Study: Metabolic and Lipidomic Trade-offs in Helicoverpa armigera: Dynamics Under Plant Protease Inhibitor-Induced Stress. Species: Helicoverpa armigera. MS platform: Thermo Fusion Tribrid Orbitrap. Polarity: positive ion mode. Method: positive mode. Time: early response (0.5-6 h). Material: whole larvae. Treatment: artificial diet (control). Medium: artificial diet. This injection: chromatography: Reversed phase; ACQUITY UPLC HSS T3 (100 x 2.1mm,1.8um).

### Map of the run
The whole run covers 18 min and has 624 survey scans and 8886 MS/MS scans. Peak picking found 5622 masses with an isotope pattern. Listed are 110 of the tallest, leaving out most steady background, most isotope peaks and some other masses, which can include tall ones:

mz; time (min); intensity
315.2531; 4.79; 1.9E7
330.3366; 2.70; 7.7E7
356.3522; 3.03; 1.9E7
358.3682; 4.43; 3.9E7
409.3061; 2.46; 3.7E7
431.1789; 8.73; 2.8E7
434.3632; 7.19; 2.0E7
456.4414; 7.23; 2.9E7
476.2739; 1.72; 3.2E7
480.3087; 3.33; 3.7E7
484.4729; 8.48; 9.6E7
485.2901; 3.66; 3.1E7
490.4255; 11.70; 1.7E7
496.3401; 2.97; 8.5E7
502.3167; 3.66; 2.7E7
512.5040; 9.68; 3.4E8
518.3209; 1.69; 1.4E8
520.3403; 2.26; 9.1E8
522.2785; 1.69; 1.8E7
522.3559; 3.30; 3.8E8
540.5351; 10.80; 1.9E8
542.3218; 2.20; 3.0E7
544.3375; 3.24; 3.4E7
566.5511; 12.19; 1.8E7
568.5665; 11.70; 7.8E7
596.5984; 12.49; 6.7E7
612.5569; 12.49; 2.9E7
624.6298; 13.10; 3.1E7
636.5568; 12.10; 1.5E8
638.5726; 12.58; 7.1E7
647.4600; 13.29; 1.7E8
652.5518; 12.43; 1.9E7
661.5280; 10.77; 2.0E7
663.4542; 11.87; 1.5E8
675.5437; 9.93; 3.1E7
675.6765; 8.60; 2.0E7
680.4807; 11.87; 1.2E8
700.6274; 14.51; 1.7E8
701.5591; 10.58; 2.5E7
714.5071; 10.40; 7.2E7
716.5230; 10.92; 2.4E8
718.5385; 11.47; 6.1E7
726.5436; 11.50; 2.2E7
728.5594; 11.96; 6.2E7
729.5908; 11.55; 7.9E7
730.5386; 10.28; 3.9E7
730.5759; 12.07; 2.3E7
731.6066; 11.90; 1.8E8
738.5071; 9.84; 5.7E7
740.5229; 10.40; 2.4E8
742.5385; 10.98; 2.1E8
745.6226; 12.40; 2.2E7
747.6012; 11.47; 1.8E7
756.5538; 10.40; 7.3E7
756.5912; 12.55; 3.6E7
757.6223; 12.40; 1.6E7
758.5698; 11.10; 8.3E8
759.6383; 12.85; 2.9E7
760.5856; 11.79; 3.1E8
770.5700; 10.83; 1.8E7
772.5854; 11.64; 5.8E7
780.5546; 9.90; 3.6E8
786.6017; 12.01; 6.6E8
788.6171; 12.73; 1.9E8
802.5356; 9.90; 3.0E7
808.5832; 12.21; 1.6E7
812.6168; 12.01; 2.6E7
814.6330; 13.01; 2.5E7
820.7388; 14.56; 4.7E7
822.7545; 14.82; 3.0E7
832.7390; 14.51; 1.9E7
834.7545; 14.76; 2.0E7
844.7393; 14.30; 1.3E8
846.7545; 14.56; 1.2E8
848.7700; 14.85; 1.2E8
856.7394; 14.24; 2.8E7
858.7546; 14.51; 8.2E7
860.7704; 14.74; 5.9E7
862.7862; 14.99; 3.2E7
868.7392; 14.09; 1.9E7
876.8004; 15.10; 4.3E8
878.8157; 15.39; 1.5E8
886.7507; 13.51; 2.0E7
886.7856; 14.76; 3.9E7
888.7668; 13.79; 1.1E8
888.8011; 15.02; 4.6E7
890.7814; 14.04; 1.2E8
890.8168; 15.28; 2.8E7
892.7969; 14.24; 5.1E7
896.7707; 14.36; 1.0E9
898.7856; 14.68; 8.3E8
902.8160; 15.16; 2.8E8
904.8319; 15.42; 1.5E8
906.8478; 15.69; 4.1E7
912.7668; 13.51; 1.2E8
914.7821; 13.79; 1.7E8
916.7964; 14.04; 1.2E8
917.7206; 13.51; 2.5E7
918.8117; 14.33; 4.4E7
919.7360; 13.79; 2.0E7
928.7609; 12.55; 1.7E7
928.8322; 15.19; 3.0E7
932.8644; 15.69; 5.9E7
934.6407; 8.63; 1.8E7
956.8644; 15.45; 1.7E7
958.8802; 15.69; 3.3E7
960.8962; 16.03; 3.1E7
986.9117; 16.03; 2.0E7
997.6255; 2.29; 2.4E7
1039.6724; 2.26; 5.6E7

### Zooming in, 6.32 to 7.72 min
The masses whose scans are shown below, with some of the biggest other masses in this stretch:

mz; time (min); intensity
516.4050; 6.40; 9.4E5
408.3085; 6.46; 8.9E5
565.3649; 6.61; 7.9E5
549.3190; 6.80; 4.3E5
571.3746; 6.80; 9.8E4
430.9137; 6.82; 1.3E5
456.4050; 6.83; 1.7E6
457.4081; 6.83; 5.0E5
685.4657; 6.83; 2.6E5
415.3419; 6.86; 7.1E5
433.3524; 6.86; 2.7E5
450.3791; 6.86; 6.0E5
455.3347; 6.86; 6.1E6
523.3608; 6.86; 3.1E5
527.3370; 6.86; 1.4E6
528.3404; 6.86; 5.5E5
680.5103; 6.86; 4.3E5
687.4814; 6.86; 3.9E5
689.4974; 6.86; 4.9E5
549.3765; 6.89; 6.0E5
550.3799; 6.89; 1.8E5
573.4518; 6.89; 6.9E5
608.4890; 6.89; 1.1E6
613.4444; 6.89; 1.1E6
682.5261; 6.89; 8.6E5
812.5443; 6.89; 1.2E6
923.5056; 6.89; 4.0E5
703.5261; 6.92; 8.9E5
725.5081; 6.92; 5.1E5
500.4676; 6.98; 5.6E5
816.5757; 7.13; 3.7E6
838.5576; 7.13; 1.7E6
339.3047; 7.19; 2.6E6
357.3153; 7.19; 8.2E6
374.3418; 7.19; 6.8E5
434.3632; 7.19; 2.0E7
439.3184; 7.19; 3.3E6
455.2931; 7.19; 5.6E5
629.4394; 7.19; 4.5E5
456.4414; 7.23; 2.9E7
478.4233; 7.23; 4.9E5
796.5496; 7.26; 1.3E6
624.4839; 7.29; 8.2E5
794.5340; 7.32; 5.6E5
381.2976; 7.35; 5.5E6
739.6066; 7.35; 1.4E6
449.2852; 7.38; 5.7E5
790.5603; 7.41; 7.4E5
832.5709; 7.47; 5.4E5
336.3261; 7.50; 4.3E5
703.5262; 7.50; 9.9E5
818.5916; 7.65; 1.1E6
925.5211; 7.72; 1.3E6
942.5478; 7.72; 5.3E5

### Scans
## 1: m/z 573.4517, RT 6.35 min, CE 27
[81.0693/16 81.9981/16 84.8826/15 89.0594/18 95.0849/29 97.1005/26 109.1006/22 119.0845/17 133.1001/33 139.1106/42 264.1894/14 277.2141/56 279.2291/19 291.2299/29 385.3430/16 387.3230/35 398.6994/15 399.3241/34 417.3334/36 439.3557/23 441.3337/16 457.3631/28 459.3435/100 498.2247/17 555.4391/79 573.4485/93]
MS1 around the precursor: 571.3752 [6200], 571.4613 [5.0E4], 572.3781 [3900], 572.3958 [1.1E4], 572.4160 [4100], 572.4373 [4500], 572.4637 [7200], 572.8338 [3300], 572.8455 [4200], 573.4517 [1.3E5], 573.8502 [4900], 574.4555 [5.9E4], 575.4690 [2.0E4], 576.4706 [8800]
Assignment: Ion formula probably C36H61O5+. Estimated probability 0.65.
Peak assignments:
81.0693 = C6H9+
95.0849 = C7H11+
97.1005 = C7H13+
109.1006 = C8H13+
119.0845 = C9H11+
133.1001 = C10H13+
139.1106 = C9H15O+
277.2141 = C18H29O2+
279.2291 = C18H31O2+
291.2299 = C19H31O2+
385.3430 = C27H45O+
387.3230 = C26H43O2+
399.3241 = C27H43O2+
417.3334 = C27H45O3+
439.3557 = C30H47O2+
441.3337 = C29H45O3+
457.3631 = C30H49O3+
459.3435 = C29H47O4+
555.4391 = C36H59O4+ (loss of H2O)
573.4485 = C36H61O5+ precursor

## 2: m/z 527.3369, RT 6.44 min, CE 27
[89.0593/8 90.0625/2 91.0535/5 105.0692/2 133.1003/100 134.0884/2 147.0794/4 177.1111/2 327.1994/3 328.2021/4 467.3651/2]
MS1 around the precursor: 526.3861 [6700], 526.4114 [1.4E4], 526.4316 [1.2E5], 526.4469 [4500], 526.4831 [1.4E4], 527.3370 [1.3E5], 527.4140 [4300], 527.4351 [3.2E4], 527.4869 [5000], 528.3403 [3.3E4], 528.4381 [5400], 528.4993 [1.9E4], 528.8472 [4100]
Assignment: Ion C32H47O6+, likely [M+H]+ of C32H46O6; structure open. Estimated probability 0.77.
Peak assignments:
91.0535 = C7H7+
133.1003 = C10H13+

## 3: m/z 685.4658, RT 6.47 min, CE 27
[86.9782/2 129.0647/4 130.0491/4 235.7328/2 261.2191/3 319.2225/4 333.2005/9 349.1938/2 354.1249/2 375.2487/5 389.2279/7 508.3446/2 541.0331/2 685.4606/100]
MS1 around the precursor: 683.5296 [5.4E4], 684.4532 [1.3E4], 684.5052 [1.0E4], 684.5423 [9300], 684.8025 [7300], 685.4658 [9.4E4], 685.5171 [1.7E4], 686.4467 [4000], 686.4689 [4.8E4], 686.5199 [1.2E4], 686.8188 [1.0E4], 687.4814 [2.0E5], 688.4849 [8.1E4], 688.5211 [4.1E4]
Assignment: Small ions: 130.0491 C5H8NO3+, 129.0647 C5H9N2O2+. No formula scored well. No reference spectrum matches.

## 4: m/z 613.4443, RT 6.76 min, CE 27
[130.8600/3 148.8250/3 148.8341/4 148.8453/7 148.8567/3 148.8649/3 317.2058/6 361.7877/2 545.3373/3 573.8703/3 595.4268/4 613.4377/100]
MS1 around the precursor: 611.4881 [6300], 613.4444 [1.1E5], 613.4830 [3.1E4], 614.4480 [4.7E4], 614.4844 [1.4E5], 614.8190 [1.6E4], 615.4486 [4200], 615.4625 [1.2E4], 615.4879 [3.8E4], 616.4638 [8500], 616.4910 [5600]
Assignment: Ion formula probably C36H62NaO6+. This scan alone may not settle the call.

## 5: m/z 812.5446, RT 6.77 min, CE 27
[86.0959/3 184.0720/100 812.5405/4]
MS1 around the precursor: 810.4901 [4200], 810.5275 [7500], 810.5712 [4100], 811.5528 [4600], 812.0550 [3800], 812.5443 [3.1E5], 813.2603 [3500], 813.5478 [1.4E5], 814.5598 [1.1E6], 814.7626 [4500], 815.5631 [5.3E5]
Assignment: Likely the lipid PC 36:5;O2 (C44H78NO10P, [M+H]+). Estimated probability 0.72.
Peak assignments:
184.0720 = C5H15NO4P+
812.5405 = C44H79NO10P+ precursor

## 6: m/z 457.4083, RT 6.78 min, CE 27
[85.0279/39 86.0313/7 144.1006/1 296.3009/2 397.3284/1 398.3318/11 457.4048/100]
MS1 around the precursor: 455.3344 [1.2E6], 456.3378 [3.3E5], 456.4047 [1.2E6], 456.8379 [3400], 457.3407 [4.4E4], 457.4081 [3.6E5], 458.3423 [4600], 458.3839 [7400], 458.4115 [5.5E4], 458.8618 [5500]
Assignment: Ion formula C27H54NO4+; adduct and structure open. Estimated probability 0.98. Likely class: Fatty Acyls. What was isolated is the M+1 isotope of that ion.

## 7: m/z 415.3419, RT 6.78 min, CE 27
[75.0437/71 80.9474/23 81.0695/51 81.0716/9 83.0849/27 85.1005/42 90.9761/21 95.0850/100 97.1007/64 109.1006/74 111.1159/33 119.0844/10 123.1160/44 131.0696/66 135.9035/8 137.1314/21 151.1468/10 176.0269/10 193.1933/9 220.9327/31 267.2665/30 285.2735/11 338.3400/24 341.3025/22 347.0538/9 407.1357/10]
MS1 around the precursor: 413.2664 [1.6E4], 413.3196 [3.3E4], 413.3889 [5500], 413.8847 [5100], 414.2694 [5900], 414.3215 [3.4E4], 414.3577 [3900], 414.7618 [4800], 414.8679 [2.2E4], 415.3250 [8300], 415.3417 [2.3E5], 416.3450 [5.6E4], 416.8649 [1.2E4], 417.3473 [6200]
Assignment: Ion C24H47O5+, likely [M+H]+ of C24H46O5; structure open. Estimated probability 0.82.
Peak assignments:
75.0437 = C3H7O2+
81.0695 = C6H9+
83.0849 = C6H11+
85.1005 = C6H13+
95.0850 = C7H11+
97.1007 = C7H13+
109.1006 = C8H13+
111.1159 = C8H15+
119.0844 = C9H11+
123.1160 = C9H15+
131.0696 = C6H11O3+
137.1314 = C10H17+
151.1468 = C11H19+
193.1933 = C14H25+
267.2665 = C18H35O+
341.3025 = C21H41O3+ (loss of C3H6O2)

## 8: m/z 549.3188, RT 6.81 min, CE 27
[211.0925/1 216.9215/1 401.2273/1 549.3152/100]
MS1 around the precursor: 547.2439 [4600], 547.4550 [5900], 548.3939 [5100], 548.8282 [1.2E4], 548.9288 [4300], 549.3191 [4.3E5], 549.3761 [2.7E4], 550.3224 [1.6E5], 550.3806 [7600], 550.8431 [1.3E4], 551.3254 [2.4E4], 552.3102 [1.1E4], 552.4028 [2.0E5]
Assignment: This mass peaks at the same time as that of scan 2, and together they fit one molecule, C32H46O6, as [M+H]+ there and [M+Na]+ here. So this ion is probably C32H46NaO6+.
Peak assignments:
211.0925 = C9H16NaO4+
401.2273 = C22H34NaO5+
549.3152 = C32H46NaO6+ precursor

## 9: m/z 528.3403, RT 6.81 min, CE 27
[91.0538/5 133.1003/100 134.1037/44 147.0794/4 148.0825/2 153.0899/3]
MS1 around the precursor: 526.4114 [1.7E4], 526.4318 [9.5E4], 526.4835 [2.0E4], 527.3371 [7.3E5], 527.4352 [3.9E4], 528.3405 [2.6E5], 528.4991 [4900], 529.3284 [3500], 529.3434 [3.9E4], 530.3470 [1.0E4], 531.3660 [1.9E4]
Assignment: Ion formula probably C32H47O6+. What was isolated is the M+1 isotope of that ion. Estimated probability 0.79.

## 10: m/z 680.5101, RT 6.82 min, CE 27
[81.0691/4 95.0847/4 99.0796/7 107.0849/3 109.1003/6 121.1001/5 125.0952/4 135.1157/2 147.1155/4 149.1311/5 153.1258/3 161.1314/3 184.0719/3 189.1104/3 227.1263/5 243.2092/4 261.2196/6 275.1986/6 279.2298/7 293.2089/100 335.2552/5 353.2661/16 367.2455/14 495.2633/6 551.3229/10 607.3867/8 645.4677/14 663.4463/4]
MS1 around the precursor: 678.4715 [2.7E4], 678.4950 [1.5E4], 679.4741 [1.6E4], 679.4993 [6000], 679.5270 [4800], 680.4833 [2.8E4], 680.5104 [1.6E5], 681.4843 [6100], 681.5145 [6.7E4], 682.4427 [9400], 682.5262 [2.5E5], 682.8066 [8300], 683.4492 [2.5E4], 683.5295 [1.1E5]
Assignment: Ion formula probably C39H70NO8+.
Peak assignments:
81.0691 = C6H9+
95.0847 = C7H11+
99.0796 = C6H11O+
109.1003 = C8H13+
121.1001 = C9H13+
149.1311 = C11H17+
227.1263 = C12H19O4+
261.2196 = C18H29O+
275.1986 = C18H27O2+
279.2298 = C18H31O2+
293.2089 = C18H29O3+
335.2552 = C21H35O3+
353.2661 = C21H37O4+
367.2455 = C21H35O5+
645.4677 = C39H65O7+ (loss of H2O + NH3)

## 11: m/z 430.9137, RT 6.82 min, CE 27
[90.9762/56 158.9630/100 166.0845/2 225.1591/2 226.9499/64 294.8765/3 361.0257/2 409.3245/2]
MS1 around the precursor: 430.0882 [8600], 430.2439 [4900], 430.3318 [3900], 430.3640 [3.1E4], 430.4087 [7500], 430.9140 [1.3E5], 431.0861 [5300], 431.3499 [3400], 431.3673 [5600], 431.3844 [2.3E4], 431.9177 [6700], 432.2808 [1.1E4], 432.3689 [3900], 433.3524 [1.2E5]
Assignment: Reads as salt cluster ion. Estimated probability 0.84.

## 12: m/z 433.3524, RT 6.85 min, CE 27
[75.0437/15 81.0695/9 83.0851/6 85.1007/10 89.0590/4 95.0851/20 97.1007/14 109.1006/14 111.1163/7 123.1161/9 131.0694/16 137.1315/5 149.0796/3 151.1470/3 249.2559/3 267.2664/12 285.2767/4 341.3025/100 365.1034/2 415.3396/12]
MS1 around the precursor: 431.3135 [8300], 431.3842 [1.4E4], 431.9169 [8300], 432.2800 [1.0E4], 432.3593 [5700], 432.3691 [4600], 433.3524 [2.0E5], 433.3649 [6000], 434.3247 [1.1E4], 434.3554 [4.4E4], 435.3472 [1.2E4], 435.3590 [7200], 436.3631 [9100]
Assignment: [M+H]+ of C24H48O6; a weak lead is 3-(2,3-Dihydroxypropoxy)-2-hydroxypropyl stearate, CCCCCCCCCCCCCCCCCC(=O)OCC(O)COCC(O)CO or something close to it. Estimated probability 0.53. Likely class: Glycerolipids.
Peak assignments:
75.0437 = C3H7O2+
81.0695 = C6H9+
83.0851 = C6H11+
85.1007 = C6H13+
95.0851 = C7H11+
97.1007 = C7H13+
109.1006 = C8H13+
111.1163 = C8H15+
123.1161 = C9H15+
131.0694 = C6H11O3+
137.1315 = C10H17+
267.2664 = C18H35O+
341.3025 = C21H41O3+ (loss of C3H8O3)
415.3396 = C24H47O5+ (loss of H2O)

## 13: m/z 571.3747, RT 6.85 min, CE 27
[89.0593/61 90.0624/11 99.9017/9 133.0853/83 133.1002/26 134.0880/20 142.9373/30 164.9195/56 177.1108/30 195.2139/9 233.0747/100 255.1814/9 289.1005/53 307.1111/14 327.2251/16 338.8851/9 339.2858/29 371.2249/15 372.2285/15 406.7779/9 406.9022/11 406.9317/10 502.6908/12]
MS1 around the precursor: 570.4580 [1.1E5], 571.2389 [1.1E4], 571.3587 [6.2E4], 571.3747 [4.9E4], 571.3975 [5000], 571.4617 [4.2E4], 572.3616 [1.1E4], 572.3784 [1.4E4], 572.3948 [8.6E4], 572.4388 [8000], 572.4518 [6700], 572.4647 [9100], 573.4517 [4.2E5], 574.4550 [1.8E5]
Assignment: Small ions: 133.1002 C10H13+, 133.0853 C6H13O3+, 89.0593 C4H9O2+. Often a marker: 133.0853 (polyethylene glycol unit), 89.0593 (polyethylene glycol unit); isomers are possible. No formula scored well. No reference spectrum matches. The spectrum may be mixed.

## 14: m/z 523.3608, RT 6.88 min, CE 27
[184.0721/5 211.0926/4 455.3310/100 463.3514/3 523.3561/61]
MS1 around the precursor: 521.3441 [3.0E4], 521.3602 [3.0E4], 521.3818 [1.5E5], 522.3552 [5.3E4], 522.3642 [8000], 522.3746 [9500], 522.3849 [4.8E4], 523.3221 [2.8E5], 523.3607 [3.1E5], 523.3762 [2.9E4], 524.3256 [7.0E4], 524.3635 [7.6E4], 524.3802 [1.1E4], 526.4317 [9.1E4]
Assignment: No formula scored well. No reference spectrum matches.

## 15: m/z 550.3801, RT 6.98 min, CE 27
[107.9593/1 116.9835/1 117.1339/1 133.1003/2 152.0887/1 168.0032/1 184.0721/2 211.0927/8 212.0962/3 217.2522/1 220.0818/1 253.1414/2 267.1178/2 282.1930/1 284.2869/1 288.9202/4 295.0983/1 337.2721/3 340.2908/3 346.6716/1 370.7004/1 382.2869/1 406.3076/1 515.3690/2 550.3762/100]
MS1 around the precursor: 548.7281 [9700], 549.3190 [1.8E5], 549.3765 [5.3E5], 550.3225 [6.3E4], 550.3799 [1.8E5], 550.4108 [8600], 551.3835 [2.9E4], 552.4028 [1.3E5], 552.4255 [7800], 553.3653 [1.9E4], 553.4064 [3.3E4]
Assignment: Ion formula C30H54NaO7+; adduct and structure open. What was isolated is the M+1 isotope of that ion.

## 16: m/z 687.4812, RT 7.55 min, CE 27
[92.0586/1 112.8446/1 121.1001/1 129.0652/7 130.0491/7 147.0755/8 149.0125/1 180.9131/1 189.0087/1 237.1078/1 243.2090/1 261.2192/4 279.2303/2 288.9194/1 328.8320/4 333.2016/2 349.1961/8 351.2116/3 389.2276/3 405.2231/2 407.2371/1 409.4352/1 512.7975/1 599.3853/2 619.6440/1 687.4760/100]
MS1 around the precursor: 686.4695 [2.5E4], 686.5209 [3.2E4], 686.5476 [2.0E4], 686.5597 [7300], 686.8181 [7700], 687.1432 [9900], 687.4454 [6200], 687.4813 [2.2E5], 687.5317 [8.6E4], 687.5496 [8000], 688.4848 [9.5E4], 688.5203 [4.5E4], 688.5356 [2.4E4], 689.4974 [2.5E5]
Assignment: Small ions: 147.0755 C5H11N2O3+, 130.0491 C5H8NO3+, 129.0652 C5H9N2O2+, 121.1001 C9H13+. No formula scored well. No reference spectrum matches.

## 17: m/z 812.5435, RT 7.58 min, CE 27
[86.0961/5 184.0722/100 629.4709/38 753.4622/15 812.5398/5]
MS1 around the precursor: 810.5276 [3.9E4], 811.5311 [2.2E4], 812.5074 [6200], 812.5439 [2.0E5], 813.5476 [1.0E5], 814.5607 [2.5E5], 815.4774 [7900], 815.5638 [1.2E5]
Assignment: [M+H]+ of C44H78NO10P; a weak lead is CCCCCC=CCC1OC1CCCCCCCC(=O)OC(COC(=O)CCCCCCCCc1oc(CCC)c(C)c1C)COP(=O)([O-])OCC[N+](C)(C)C or something close to it. Estimated probability 0.51. Likely class: Glycerophospholipids.
Peak assignments:
86.0961 = C5H12N+
184.0722 = C5H15NO4P+
629.4709 = C32H70O9P+
812.5398 = C44H79NO10P+ precursor

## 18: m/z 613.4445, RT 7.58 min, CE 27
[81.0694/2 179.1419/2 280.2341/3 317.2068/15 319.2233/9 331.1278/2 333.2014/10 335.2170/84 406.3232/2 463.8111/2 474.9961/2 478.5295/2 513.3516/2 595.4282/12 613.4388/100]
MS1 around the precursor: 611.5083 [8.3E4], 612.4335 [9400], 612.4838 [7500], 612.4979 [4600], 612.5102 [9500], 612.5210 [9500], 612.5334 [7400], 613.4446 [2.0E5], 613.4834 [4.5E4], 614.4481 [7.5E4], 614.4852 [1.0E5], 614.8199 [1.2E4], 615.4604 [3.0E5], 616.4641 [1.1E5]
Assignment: Ion formula probably C36H62NaO6+. Estimated probability 0.50.
Peak assignments:
317.2068 = C18H30NaO3+
319.2233 = C18H32NaO3+
333.2014 = C18H30NaO4+
335.2170 = C18H32NaO4+
595.4282 = C36H60NaO5+ (loss of H2O)
613.4388 = C36H62NaO6+ precursor

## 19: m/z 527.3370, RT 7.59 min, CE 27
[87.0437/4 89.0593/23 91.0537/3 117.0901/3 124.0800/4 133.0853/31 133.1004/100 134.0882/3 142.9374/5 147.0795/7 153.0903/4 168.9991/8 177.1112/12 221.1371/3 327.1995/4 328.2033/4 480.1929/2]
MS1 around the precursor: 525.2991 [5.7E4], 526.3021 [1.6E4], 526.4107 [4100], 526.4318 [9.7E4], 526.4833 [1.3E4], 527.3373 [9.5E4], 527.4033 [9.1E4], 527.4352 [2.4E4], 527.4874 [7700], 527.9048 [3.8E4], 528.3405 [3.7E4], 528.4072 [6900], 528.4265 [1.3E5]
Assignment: Ion C32H47O6+, likely [M+H]+ of C32H46O6; structure open. Estimated probability 0.72. The spectrum may be mixed.
Peak assignments:
133.1004 = C10H13+
147.0795 = C10H11O+

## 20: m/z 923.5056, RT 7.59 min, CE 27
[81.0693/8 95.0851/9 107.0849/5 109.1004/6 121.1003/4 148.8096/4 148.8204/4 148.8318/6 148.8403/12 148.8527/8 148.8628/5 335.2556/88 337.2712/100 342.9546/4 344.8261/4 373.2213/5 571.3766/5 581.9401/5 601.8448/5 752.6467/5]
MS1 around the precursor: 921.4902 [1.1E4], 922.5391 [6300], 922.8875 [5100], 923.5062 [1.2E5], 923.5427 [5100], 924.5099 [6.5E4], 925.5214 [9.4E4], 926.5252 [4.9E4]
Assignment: Ion C45H81O15P2+, likely [M+H]+ of C45H80O15P2; structure open. Estimated probability 0.79. Likely class: Glycerophospholipids.
Peak assignments:
81.0693 = C6H9+
95.0851 = C7H11+
107.0849 = C8H11+
109.1004 = C8H13+
121.1003 = C9H13+
335.2556 = C21H35O3+
337.2712 = C21H37O3+
373.2213 = C19H33O7+

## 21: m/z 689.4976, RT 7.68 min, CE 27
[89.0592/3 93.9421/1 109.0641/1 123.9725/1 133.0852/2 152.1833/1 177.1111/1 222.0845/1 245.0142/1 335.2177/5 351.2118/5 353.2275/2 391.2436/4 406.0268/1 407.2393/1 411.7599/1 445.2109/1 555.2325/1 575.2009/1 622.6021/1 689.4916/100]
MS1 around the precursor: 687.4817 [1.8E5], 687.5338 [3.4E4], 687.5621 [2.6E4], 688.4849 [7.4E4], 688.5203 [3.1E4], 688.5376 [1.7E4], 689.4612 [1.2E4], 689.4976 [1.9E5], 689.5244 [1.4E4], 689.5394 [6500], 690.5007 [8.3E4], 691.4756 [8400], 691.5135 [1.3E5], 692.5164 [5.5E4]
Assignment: Ion formula probably C39H70NaO8+. This spectrum alone may not be enough to confirm it. Estimated probability 0.53.
Peak assignments:
109.0641 = C7H9O+
335.2177 = C18H32NaO4+
351.2118 = C18H32NaO5+
353.2275 = C18H34NaO5+
391.2436 = C21H36NaO5+
689.4916 = C39H70NaO8+ precursor

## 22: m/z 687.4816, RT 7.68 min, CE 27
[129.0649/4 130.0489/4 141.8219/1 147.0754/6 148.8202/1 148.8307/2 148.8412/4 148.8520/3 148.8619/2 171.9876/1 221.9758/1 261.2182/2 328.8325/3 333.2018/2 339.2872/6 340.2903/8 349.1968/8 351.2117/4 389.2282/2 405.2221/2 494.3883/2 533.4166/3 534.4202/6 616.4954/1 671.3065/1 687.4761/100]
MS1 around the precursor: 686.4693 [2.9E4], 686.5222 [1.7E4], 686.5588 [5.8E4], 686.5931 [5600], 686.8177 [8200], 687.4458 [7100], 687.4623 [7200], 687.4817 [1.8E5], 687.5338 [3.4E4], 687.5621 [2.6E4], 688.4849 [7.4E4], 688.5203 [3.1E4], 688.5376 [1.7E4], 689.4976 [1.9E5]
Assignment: Small ions: 147.0754 C5H11N2O3+, 130.0489 C5H8NO3+, 129.0649 C5H9N2O2+. No formula scored well. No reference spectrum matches.

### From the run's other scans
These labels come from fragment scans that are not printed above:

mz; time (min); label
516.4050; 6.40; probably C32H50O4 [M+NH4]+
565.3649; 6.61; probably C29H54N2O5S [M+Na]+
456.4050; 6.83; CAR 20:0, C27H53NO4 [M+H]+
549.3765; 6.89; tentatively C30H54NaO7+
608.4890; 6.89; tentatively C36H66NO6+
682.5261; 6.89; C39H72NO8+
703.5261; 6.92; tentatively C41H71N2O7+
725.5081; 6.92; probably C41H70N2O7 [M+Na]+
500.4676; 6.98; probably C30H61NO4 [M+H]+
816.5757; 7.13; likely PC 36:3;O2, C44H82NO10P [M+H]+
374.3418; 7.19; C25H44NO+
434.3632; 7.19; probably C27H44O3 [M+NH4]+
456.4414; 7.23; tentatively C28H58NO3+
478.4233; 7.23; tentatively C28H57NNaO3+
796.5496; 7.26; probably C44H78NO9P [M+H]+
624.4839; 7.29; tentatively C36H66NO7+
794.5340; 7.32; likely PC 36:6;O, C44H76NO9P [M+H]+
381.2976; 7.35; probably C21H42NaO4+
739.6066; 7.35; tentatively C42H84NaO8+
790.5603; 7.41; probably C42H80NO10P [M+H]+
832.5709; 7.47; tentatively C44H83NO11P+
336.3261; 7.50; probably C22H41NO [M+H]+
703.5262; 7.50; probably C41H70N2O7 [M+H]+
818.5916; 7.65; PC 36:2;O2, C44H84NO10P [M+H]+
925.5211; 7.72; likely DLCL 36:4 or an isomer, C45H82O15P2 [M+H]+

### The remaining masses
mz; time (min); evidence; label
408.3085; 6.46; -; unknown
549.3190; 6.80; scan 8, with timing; probably [M+Na]+ of the molecule that gives 527.3370 (C32H46O6)
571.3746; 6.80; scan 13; unknown
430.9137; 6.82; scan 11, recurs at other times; probably a salt cluster ion (perhaps background, or a peak's tail)
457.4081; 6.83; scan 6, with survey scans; probably an isotope peak of 456.4050
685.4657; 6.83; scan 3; unknown
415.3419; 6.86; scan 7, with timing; probably [M+H-H2O]+ of the molecule that gives 433.3524 (C24H48O6), usually a lab contaminant
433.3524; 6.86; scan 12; tentatively 3-(2,3-Dihydroxypropoxy)-2-hydroxypropyl stearate or an isomer, C24H48O6 [M+H]+, usually a lab contaminant
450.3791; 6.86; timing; probably [M+NH4]+ of the molecule that gives 433.3524 (C24H48O6), usually a lab contaminant
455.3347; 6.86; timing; probably [M+Na]+ of the molecule that gives 433.3524 (C24H48O6), usually a lab contaminant
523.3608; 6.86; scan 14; unknown
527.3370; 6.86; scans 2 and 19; probably C32H46O6 [M+H]+
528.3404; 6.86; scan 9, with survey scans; probably an isotope peak of 527.3370
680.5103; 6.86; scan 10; tentatively C39H70NO8+
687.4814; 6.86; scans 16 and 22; unknown
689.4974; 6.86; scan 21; tentatively C39H70NaO8+
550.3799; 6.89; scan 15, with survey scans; probably an isotope peak of 549.3765
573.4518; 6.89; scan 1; tentatively C36H61O5+
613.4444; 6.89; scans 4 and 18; tentatively C36H62NaO6+
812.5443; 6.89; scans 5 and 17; likely PC 36:5;O2, C44H78NO10P [M+H]+
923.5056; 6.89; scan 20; probably C45H80O15P2 [M+H]+
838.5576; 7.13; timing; probably [M+Na]+ of the molecule that gives 816.5757 (likely PC 36:3;O2)
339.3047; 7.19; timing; probably [M+H-H2O]+ of the molecule that gives 374.3418 (C25H40O)
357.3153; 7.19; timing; probably [M+H]+ of the molecule that gives 374.3418 (C25H40O)
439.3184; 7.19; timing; probably [M+Na]+ of the molecule that gives 434.3632 (C27H44O3)
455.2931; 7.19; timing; probably [M+K]+ of the molecule that gives 434.3632 (C27H44O3)
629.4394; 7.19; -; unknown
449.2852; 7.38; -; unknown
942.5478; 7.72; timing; probably [M+NH4]+ of the molecule that gives 925.5211 (likely DLCL 36:4 or an isomer)

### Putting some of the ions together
- At 6.86 min, 4 masses probably come from one molecule, tentatively 3-(2,3-Dihydroxypropoxy)-2-hydroxypropyl stearate or an isomer (C24H48O6), usually a lab contaminant: 433.3524 [M+H]+, 455.3347 [M+Na]+, 450.3791 [M+NH4]+ and 415.3419 [M+H-H2O]+.
- At 6.86 min, 2 masses probably come from one molecule, C32H46O6: 527.3370 [M+H]+ and 549.3190 [M+Na]+.
- At 7.13 min, 2 masses probably come from one molecule, likely PC 36:3;O2 (C44H82NO10P): 816.5757 [M+H]+ and 838.5576 [M+Na]+.
- At 7.19 min, 3 masses probably come from one molecule, C27H44O3: 434.3632 [M+NH4]+, 439.3184 [M+Na]+ and 455.2931 [M+K]+.
- At 7.19 min, 3 masses probably come from one molecule, C25H40O: 374.3418 [M+NH4]+, 357.3153 [M+H]+ and 339.3047 [M+H-H2O]+.
- At 7.72 min, 2 masses probably come from one molecule, likely DLCL 36:4 or an isomer (C45H82O15P2): 925.5211 [M+H]+ and 942.5478 [M+NH4]+.